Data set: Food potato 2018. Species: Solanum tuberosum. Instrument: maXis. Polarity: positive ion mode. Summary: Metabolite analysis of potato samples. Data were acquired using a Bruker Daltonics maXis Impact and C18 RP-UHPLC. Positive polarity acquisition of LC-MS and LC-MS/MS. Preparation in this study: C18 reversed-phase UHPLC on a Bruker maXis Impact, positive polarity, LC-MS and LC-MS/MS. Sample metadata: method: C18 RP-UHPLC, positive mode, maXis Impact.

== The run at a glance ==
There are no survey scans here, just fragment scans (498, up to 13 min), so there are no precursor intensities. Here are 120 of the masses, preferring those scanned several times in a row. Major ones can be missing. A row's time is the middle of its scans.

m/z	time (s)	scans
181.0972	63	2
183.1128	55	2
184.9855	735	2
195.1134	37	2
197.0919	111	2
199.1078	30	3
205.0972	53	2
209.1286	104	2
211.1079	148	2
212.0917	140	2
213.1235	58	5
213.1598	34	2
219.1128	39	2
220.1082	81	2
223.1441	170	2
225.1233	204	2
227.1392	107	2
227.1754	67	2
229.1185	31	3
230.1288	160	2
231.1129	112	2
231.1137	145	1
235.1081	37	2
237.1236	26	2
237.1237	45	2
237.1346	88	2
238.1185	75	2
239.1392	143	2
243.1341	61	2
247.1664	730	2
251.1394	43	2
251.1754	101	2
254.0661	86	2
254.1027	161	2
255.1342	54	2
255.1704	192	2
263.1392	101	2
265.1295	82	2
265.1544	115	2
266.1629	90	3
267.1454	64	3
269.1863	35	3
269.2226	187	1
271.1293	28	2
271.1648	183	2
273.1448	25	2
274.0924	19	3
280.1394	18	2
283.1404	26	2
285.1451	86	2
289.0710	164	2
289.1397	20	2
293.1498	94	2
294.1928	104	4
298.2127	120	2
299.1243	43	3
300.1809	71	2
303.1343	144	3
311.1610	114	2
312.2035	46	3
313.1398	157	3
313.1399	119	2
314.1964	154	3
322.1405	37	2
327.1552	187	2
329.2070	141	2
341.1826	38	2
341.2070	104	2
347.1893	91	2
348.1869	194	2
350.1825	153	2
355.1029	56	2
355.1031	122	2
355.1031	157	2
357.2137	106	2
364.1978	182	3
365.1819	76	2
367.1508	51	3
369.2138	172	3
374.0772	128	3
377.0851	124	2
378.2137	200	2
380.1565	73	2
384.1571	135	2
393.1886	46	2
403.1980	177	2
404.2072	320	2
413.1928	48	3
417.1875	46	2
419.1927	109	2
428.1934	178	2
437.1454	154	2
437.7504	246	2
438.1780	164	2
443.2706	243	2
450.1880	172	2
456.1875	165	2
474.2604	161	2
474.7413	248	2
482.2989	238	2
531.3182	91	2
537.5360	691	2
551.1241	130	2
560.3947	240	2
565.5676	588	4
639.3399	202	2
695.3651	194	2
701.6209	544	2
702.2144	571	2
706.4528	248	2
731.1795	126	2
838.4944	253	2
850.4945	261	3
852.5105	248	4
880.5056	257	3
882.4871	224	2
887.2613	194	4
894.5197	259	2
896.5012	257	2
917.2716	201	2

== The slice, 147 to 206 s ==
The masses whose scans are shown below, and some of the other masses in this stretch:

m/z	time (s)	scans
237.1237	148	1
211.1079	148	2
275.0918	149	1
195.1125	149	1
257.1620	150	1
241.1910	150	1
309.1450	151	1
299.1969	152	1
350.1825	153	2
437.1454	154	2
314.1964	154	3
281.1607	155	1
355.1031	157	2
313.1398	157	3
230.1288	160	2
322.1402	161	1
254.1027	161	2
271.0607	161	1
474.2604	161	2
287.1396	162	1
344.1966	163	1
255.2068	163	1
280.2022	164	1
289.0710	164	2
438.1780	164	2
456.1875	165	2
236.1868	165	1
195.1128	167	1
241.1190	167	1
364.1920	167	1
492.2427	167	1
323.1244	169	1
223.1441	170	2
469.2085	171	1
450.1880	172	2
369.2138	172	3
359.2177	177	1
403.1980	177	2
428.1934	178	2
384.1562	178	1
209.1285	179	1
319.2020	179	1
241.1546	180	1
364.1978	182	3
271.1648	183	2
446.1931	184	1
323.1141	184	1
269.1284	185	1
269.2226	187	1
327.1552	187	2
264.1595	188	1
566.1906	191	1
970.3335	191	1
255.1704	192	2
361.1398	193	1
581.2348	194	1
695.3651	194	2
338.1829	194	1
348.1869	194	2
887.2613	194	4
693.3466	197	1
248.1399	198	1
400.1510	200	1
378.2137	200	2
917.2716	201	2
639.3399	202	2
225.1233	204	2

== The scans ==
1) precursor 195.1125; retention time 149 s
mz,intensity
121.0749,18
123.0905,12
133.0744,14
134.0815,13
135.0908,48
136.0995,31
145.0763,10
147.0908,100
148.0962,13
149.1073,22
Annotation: C10H15N2O2+; most likely C10H14N2O2 as [M+H]+. No structure assigned. (p = 0.70).
Peak formulas, by exact mass:
- m/z 149.1073 C9H13N2+ loss of CH2O2
- m/z 147.0908 C9H11N2+ loss of CH4O2
- m/z 145.0763 C9H9N2+
- m/z 136.0995 C8H12N2+•
- m/z 135.0908 C8H11N2+ loss of C2H4O2
- m/z 121.0749 C7H9N2+ loss of C3H6O2

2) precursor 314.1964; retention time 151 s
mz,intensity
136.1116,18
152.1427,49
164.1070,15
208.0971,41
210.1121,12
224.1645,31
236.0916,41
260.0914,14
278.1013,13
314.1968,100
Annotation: Tentative composition C16H28NO5+. The call may need more than this one scan.

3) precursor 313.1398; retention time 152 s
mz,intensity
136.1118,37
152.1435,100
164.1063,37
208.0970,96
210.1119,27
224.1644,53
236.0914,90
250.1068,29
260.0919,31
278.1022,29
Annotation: C14H21N2O6+; most likely C14H20N2O6 as [M+H]+. No structure assigned. (p = 0.73).
Peak formulas, by exact mass:
- m/z 278.1022 C14H16NO5+ loss of H2O + NH3
- m/z 260.0919 C14H14NO4+ loss of 2 H2O + NH3
- m/z 250.1068 C13H16NO4+ loss of CH5NO2
- m/z 236.0914 C12H14NO4+ loss of C2H7NO2
- m/z 210.1119 C11H16NO3+ loss of C3H5NO3
- m/z 208.0970 C11H14NO3+ loss of C3H7NO3
- m/z 164.1063 C10H14NO+ loss of C4H7NO5
- m/z 152.1435 C10H18N+ loss of C4H3NO6
- m/z 136.1118 C9H14N+ loss of C5H7NO6

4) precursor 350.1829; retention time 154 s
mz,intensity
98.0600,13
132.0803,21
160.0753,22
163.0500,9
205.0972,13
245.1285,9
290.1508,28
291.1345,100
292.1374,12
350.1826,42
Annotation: C16H24N5O4+; most likely C16H23N5O4 as [M+H]+. No structure assigned. (p = 0.81).
Peak formulas, by exact mass:
- m/z 350.1826 C16H24N5O4+ precursor
- m/z 291.1345 C15H19N2O4+ loss of CH5N3
- m/z 290.1508 C15H20N3O3+ loss of CH4N2O
- m/z 245.1285 C14H17N2O2+ loss of C2H7N3O2
- m/z 205.0972 C11H13N2O2+ loss of C5H11N3O2
- m/z 163.0500 C8H7N2O2+ loss of C8H17N3O2
- m/z 160.0753 C10H10NO+ loss of C6H14N4O3
- m/z 132.0803 C9H10N+
- m/z 98.0600 C5H8NO+

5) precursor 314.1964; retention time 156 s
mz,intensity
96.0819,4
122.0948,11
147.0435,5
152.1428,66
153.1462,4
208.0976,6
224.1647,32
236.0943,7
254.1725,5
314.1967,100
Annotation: Neutral losses: C6H10O5 to 152.1428. Fragments with one fitting formula: 152.1428 C10H18N+. Tentative formulas, best first: C16H28NO5+ 0.43. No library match.

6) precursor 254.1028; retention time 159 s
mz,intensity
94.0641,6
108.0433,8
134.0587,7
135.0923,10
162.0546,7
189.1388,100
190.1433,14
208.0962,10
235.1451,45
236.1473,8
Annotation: No formula scored well. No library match.

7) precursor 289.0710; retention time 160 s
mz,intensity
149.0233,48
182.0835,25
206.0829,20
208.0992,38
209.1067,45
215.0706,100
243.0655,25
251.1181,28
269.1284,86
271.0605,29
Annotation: Tentatively Dihydrokaempferol, O=C1c2c(O)cc(O)cc2OC(c2ccc(O)cc2)C1O or a related isomer (C15H12O6, [M+H]+). Some main peaks are unassigned, so the spectrum may be mixed.

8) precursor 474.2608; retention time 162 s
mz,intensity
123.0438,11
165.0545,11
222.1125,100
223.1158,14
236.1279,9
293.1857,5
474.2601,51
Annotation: Likely Di-dihydrocaffeoyl spermidine, O=C(CCc1ccc(O)c(O)c1)NCCCCNCCCNC(=O)CCc1ccc(O)c(O)c1 (C25H35N3O6, [M+H]+). (p = 0.81). Class: Phenols.
Candidates for C25H35N3O6 [M+H]+, with the chance of each:
- Di-dihydrocaffeoyl spermidine, O=C(CCc1ccc(O)c(O)c1)NCCCCNCCCNC(=O)CCc1ccc(O)c(O)c1: 0.81
- NCCCCN(CCCNC(=O)CCc1ccc(O)c(O)c1)C(=O)CCc1ccc(O)c(O)c1: 0.06
- NCCCNCCCCN(C(=O)CCc1ccc(O)c(O)c1)C(=O)CCc1ccc(O)c(O)c1: 0.03
- NCCCN(CCCCNC(=O)CCc1ccc(O)c(O)c1)C(=O)CCc1ccc(O)c(O)c1: 0.03
- other: 0.07
Peak formulas, by exact mass:
- m/z 474.2601 C25H36N3O6+ precursor
- m/z 293.1857 C16H25N2O3+ loss of C9H11NO3
- m/z 236.1279 C13H18NO3+
- m/z 222.1125 C12H16NO3+
- m/z 165.0545 C9H9O3+
- m/z 123.0438 C7H7O2+

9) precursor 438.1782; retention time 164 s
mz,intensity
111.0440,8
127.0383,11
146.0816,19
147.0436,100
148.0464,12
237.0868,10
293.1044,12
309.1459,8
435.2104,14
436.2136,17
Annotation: C21H28NO9+; most likely C21H24O9 as [M+NH4]+. No structure assigned. A better scan would help confirm this. (p = 0.71).
Peak formulas, by exact mass:
- m/z 293.1044 C18H15NO3+•
- m/z 147.0436 C9H7O2+
- m/z 127.0383 C6H7O3+
- m/z 111.0440 C6H7O2+

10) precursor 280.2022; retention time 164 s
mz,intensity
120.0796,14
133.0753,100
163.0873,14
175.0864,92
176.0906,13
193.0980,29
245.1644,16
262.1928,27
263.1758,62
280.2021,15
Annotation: C15H26N3O2+; most likely C15H25N3O2 as [M+H]+. No structure assigned. (p = 0.88).
Peak formulas, by exact mass:
- m/z 280.2021 C15H26N3O2+ precursor
- m/z 263.1758 C15H23N2O2+ loss of NH3
- m/z 245.1644 C15H21N2O+ loss of H2O + NH3
- m/z 163.0873 C9H11N2O+ loss of C6H15NO
- m/z 133.0753 C8H9N2+ loss of C7H17NO2

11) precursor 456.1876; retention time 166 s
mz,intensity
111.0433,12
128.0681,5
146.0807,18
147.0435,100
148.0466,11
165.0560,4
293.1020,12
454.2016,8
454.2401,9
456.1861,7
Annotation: C21H30NO10+; most likely C21H29NO10 as [M+H]+. No structure assigned. (p = 0.71).
Peak formulas, by exact mass:
- m/z 456.1861 C21H30NO10+ precursor
- m/z 293.1020 C15H17O6+ loss of C6H13NO4
- m/z 147.0435 C9H7O2+
- m/z 146.0807 C6H12NO3+
- m/z 111.0433 C6H7O2+

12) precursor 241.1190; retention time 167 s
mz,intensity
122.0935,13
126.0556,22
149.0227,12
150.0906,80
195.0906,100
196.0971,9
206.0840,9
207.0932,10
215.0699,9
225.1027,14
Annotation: Tentative composition C11H17N2O4+.

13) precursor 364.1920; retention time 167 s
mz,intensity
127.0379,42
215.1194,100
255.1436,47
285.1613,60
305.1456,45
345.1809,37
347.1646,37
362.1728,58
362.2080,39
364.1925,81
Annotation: Neutral losses: NH3 to 347.1646. No formula scored well. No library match.

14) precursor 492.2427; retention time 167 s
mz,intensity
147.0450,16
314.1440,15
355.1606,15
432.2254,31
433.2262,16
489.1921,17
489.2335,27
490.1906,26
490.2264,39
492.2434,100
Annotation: No formula scored well. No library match.

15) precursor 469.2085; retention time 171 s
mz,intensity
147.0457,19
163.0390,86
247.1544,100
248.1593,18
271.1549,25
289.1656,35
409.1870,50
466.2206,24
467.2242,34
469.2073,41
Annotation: Neutral losses: C2H4O2 to 409.1870. No formula scored well. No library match.

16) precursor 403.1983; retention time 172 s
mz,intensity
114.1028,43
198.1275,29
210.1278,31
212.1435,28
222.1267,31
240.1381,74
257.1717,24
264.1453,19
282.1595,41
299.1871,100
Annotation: No formula scored well. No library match.

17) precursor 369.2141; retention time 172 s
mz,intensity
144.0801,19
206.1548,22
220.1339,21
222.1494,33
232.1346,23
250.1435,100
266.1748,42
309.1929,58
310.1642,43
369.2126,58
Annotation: Neutral losses: C2H4O2 to 309.1929. Fragments with one fitting formula: 144.0801 C10H10N+. Tentative formulas, best first: C17H29N4O5+ 0.49. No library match.

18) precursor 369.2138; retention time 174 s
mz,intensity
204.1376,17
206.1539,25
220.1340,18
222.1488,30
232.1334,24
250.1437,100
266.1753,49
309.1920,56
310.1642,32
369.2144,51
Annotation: Neutral losses: C2H4O2 to 309.1920. Tentative formulas, best first: C17H29N4O5+ 0.16. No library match.

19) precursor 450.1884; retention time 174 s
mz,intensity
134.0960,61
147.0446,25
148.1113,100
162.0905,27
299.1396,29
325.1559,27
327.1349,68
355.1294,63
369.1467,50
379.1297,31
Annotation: Fragments with one fitting formula: 148.1113 C10H14N+, 134.0960 C9H12N+. No formula scored well. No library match.

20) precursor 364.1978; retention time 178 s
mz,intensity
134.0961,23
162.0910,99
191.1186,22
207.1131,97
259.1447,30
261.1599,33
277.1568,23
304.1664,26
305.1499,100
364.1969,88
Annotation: C17H26N5O4+; most likely C17H25N5O4 as [M+H]+. No structure assigned. A better scan would help confirm this. (p = 0.81).
Peak formulas, by exact mass:
- m/z 364.1969 C17H26N5O4+ precursor
- m/z 305.1499 C16H21N2O4+ loss of CH5N3
- m/z 304.1664 C16H22N3O3+ loss of CH4N2O
- m/z 261.1599 C15H21N2O2+ loss of C2H5N3O2
- m/z 259.1447 C15H19N2O2+ loss of C2H7N3O2
- m/z 207.1131 C11H15N2O2+ loss of C6H11N3O2
- m/z 191.1186 C11H15N2O+ loss of C6H11N3O3
- m/z 162.0910 C10H12NO+
- m/z 134.0961 C9H12N+

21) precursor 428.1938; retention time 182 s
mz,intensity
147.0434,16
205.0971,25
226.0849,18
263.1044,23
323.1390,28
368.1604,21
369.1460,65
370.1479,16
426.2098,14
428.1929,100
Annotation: No formula scored well. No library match.

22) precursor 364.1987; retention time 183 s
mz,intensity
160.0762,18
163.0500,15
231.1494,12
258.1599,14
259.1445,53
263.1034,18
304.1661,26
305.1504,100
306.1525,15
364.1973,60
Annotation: C17H26N5O4+; most likely C17H25N5O4 as [M+H]+. No structure assigned. (p = 0.88).
Peak formulas, by exact mass:
- m/z 364.1973 C17H26N5O4+ precursor
- m/z 305.1504 C16H21N2O4+ loss of CH5N3
- m/z 304.1661 C16H22N3O3+ loss of CH4N2O
- m/z 263.1034 C13H15N2O4+ loss of C4H11N3
- m/z 259.1445 C15H19N2O2+ loss of C2H7N3O2
- m/z 258.1599 C15H20N3O+ loss of C2H6N2O3
- m/z 231.1494 C14H19N2O+ loss of C3H7N3O3
- m/z 163.0500 C8H7N2O2+
- m/z 160.0762 C10H10NO+

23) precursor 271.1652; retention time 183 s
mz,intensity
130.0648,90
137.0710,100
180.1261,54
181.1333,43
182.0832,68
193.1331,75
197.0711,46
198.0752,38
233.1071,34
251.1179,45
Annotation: Fragments with one fitting formula: 137.0710 C7H9N2O+. Tentative formulas, best first: C13H23N2O4+ 0.33. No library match.

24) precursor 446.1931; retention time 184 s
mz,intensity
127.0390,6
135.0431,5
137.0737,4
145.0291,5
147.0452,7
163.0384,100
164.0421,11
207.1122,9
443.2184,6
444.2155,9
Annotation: Tentative composition C22H28N3O7+. (p = 0.57).
Peak formulas, by exact mass:
- m/z 207.1122 C11H15N2O2+
- m/z 163.0384 C9H7O3+
- m/z 145.0291 C9H5O2+
- m/z 135.0431 C8H7O2+
- m/z 127.0390 C6H7O3+

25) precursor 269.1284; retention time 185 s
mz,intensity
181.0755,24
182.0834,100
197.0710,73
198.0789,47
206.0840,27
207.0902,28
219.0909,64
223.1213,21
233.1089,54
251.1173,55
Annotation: C16H17N2O2+; most likely C16H16N2O2 as [M+H]+. No structure assigned. (p = 0.96). Class: Harmala alkaloids.
Candidates for C16H16N2O2 [M+H]+, with the chance of each:
- 5-(9H-pyrido[3,4-b]indol-1-yl)pent-2-ene-1,5-diol, OCC=CCC(O)c1nccc2c1[nH]c1ccccc12: 0.40
- [(2R,5S)-5-(9H-pyrido[3,4-b]indol-1-yl)oxolan-2-yl]methanol, OCC1CCC(c2nccc3c2[nH]c2ccccc23)O1: 0.08
- C=C(CO)CC(O)c1nccc2c1[nH]c1ccccc12 (in silico): 0.04
- other: 0.48
Peak formulas, by exact mass:
- m/z 251.1173 C16H15N2O+ loss of H2O
- m/z 219.0909 C15H11N2+
- m/z 206.0840 C14H10N2+•
- m/z 198.0789 C12H10N2O+•
- m/z 197.0710 C12H9N2O+ loss of C4H8O
- m/z 182.0834 C12H10N2+•
- m/z 181.0755 C12H9N2+ loss of C4H8O2

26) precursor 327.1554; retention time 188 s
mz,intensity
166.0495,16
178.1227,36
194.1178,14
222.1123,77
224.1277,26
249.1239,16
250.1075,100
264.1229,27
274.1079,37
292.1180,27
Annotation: Tentative composition C15H23N2O6+. (p = 0.52).
Peak formulas, by exact mass:
- m/z 292.1180 C15H18NO5+ loss of H2O + NH3
- m/z 274.1079 C15H16NO4+ loss of 2 H2O + NH3
- m/z 264.1229 C14H18NO4+ loss of CH5NO2
- m/z 250.1075 C13H16NO4+ loss of C2H7NO2
- m/z 249.1239 C13H17N2O3+ loss of C2H6O3
- m/z 224.1277 C12H18NO3+ loss of C3H5NO3
- m/z 222.1123 C12H16NO3+ loss of C3H7NO3
- m/z 194.1178 C11H16NO2+ loss of C4H7NO4
- m/z 178.1227 C11H16NO+ loss of C4H7NO5
- m/z 166.0495 C8H8NO3+ loss of C7H15NO3

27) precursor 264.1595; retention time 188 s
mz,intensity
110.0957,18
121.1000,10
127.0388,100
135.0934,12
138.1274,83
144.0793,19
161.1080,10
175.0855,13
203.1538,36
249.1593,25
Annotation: The ion is C15H22NO3+. (p = 0.93).
Peak formulas, by exact mass:
- m/z 138.1274 C9H16N+ loss of C6H6O3
- m/z 127.0388 C6H7O3+ loss of C9H15N
- m/z 121.1000 C9H13+ loss of C6H9NO3
- m/z 110.0957 C7H12N+ loss of C8H10O3

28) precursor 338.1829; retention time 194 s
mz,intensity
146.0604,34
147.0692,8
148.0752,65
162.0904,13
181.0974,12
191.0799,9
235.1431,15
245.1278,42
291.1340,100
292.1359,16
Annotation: No formula scored well. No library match.

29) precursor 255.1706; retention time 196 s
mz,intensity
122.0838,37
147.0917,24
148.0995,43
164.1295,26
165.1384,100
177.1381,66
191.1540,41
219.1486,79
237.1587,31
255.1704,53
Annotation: C13H23N2O3+; most likely C13H22N2O3 as [M+H]+. No structure assigned. (p = 0.79).
Peak formulas, by exact mass:
- m/z 255.1704 C13H23N2O3+ precursor
- m/z 237.1587 C13H21N2O2+ loss of H2O
- m/z 219.1486 C13H19N2O+ loss of 2 H2O
- m/z 191.1540 C12H19N2+ loss of CH2O2 + H2O
- m/z 177.1381 C11H17N2+ loss of C2H6O3
- m/z 165.1384 C10H17N2+ loss of C3H6O3
- m/z 148.0995 C9H12N2+•
- m/z 122.0838 C7H10N2+•

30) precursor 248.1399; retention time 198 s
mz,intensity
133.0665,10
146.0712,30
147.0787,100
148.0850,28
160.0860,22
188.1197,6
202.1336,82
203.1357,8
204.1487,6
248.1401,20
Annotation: C13H18N3O2+; most likely C13H17N3O2 as [M+H]+. No structure assigned. (p = 0.96).
Peak formulas, by exact mass:
- m/z 248.1401 C13H18N3O2+ precursor
- m/z 204.1487 C12H18N3+ loss of CO2
- m/z 202.1336 C12H16N3+ loss of CH2O2
- m/z 160.0860 C9H10N3+ loss of C4H8O2
- m/z 147.0787 C8H9N3+•
- m/z 146.0712 C8H8N3+ loss of C5H10O2

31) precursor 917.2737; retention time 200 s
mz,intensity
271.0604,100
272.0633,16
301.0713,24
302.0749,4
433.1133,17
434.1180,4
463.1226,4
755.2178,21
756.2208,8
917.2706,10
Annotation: C43H49O22+; most likely C43H49O22 as [M]+. No structure assigned. (p = 0.86). Class: Flavonoids.
Candidates for C43H49O22 [M]+, with the chance of each:
- Pelargonidin 3-(4'''-feruloylrutinoside)-5-glucoside, COc1cc(C=CC(=O)OC2C(C)OC(OCC3OC(Oc4cc5c(OC6OC(CO)C(O)C(O)C6O)cc(O)cc5[o+]c4-c4ccc(O)cc4)C(O)C(O)C3O)C(O)C2O)ccc1O: 0.27
- other: 0.73
Peak formulas, by exact mass:
- m/z 917.2706 C43H49O22+ precursor
- m/z 755.2178 C37H39O17+ loss of C6H10O5
- m/z 463.1226 C22H23O11+
- m/z 433.1133 C21H21O10+
- m/z 301.0713 C16H13O6+
- m/z 271.0604 C15H11O5+

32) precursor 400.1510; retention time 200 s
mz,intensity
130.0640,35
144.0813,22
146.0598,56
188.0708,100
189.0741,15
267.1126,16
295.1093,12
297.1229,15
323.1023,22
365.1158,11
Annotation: C20H22N3O6+; most likely C20H21N3O6 as [M+H]+. No structure assigned. (p = 0.92). Class: Carboxylic acids and derivatives.
Peak formulas, by exact mass:
- m/z 323.1023 C18H15N2O4+ loss of C2H7NO2
- m/z 297.1229 C17H17N2O3+ loss of C3H5NO3
- m/z 267.1126 C16H15N2O2+ loss of C4H7NO4
- m/z 188.0708 C11H10NO2+
- m/z 146.0598 C9H8NO+
- m/z 144.0813 C10H10N+
- m/z 130.0640 C9H8N+

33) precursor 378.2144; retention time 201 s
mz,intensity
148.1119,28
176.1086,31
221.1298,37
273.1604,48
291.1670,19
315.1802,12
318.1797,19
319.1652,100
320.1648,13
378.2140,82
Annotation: Tentative composition C18H28N5O4+. (p = 0.59).
Peak formulas, by exact mass:
- m/z 378.2140 C18H28N5O4+ precursor
- m/z 319.1652 C17H23N2O4+ loss of CH5N3
- m/z 318.1797 C17H24N3O3+ loss of CH4N2O
- m/z 315.1802 C17H23N4O2+ loss of CH5NO2
- m/z 273.1604 C16H21N2O2+ loss of C2H7N3O2
- m/z 148.1119 C10H14N+

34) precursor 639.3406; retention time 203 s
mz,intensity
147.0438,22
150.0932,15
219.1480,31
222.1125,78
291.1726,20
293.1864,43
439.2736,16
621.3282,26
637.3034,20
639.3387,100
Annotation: Neutral losses: H2O to 621.3282. No formula scored well. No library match.

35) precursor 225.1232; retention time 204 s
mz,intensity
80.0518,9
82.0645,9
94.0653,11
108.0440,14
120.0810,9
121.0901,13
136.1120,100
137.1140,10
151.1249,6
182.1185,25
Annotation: C11H17N2O3+; most likely C11H16N2O3 as [M+H]+. No structure assigned. (p = 0.92). Class: Carboxylic acids and derivatives. A better scan would help confirm this.
Peak formulas, by exact mass:
- m/z 136.1120 C9H14N+ loss of C2H3NO3
- m/z 120.0810 C8H10N+ loss of C3H7NO3
- m/z 108.0440 C6H6NO+ loss of C5H11NO2
- m/z 94.0653 C6H8N+ loss of C5H9NO3
- m/z 82.0645 C5H8N+ loss of C6H9NO3

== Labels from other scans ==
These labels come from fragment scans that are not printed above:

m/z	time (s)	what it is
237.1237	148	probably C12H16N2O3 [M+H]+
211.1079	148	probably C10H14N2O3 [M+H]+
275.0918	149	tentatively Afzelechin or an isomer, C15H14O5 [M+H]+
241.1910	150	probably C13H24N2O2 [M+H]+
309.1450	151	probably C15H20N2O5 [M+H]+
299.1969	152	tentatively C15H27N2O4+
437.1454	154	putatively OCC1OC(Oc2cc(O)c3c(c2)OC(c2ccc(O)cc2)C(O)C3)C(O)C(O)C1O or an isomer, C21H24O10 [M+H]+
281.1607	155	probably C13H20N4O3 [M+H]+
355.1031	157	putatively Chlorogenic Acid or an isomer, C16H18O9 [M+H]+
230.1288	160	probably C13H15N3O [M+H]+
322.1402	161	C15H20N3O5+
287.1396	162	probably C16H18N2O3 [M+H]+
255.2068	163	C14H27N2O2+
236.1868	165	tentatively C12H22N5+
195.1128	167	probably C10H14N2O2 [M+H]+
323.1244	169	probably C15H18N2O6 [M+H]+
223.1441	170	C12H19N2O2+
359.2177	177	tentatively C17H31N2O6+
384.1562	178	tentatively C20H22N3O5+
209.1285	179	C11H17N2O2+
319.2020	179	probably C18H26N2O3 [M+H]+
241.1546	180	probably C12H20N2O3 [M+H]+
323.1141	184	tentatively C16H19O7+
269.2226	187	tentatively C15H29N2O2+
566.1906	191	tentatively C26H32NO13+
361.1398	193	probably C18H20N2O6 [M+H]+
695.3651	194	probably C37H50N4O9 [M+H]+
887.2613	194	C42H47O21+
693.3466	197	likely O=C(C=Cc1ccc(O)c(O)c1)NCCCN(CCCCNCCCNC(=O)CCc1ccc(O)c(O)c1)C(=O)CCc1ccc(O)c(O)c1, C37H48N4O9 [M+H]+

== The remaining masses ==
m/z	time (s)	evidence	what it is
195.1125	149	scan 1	probably C10H14N2O2 [M+H]+
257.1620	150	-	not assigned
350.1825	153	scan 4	probably C16H23N5O4 [M+H]+
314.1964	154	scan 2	tentatively C16H28NO5+
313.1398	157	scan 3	probably C14H20N2O6 [M+H]+
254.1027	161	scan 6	not assigned
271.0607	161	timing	probably [M+H-H2O]+ of the molecule that gives 289.0710 (tentatively Dihydrokaempferol or an isomer)
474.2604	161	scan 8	likely Di-dihydrocaffeoyl spermidine, C25H35N3O6 [M+H]+
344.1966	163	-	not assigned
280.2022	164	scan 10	probably C15H25N3O2 [M+H]+
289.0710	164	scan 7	tentatively Dihydrokaempferol or an isomer, C15H12O6 [M+H]+ (the spectrum may be mixed)
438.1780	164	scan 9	probably C21H24O9 [M+NH4]+
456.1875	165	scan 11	probably C21H29NO10 [M+H]+
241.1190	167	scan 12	tentatively C11H17N2O4+
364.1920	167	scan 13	not assigned
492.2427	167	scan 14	not assigned
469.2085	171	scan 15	not assigned
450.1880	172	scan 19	not assigned
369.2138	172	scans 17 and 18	not assigned
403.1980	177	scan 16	not assigned
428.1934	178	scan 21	not assigned
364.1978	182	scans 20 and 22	probably C17H25N5O4 [M+H]+
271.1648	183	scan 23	not assigned
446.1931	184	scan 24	tentatively C22H28N3O7+
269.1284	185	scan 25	probably C16H16N2O2 [M+H]+
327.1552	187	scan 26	tentatively C15H23N2O6+
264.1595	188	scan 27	C15H22NO3+
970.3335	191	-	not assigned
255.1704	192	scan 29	probably C13H22N2O3 [M+H]+
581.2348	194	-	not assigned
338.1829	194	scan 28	not assigned
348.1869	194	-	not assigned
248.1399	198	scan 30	probably C13H17N3O2 [M+H]+
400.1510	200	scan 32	probably C20H21N3O6 [M+H]+
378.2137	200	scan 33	tentatively C18H28N5O4+
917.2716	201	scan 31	probably C43H49O22 [M]+
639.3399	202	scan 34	not assigned
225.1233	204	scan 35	probably C11H16N2O3 [M+H]+

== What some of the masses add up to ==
- At 164 s, 2 masses probably come from one molecule, tentatively Dihydrokaempferol or an isomer (C15H12O6): 289.0710 [M+H]+ and 271.0607 [M+H-H2O]+.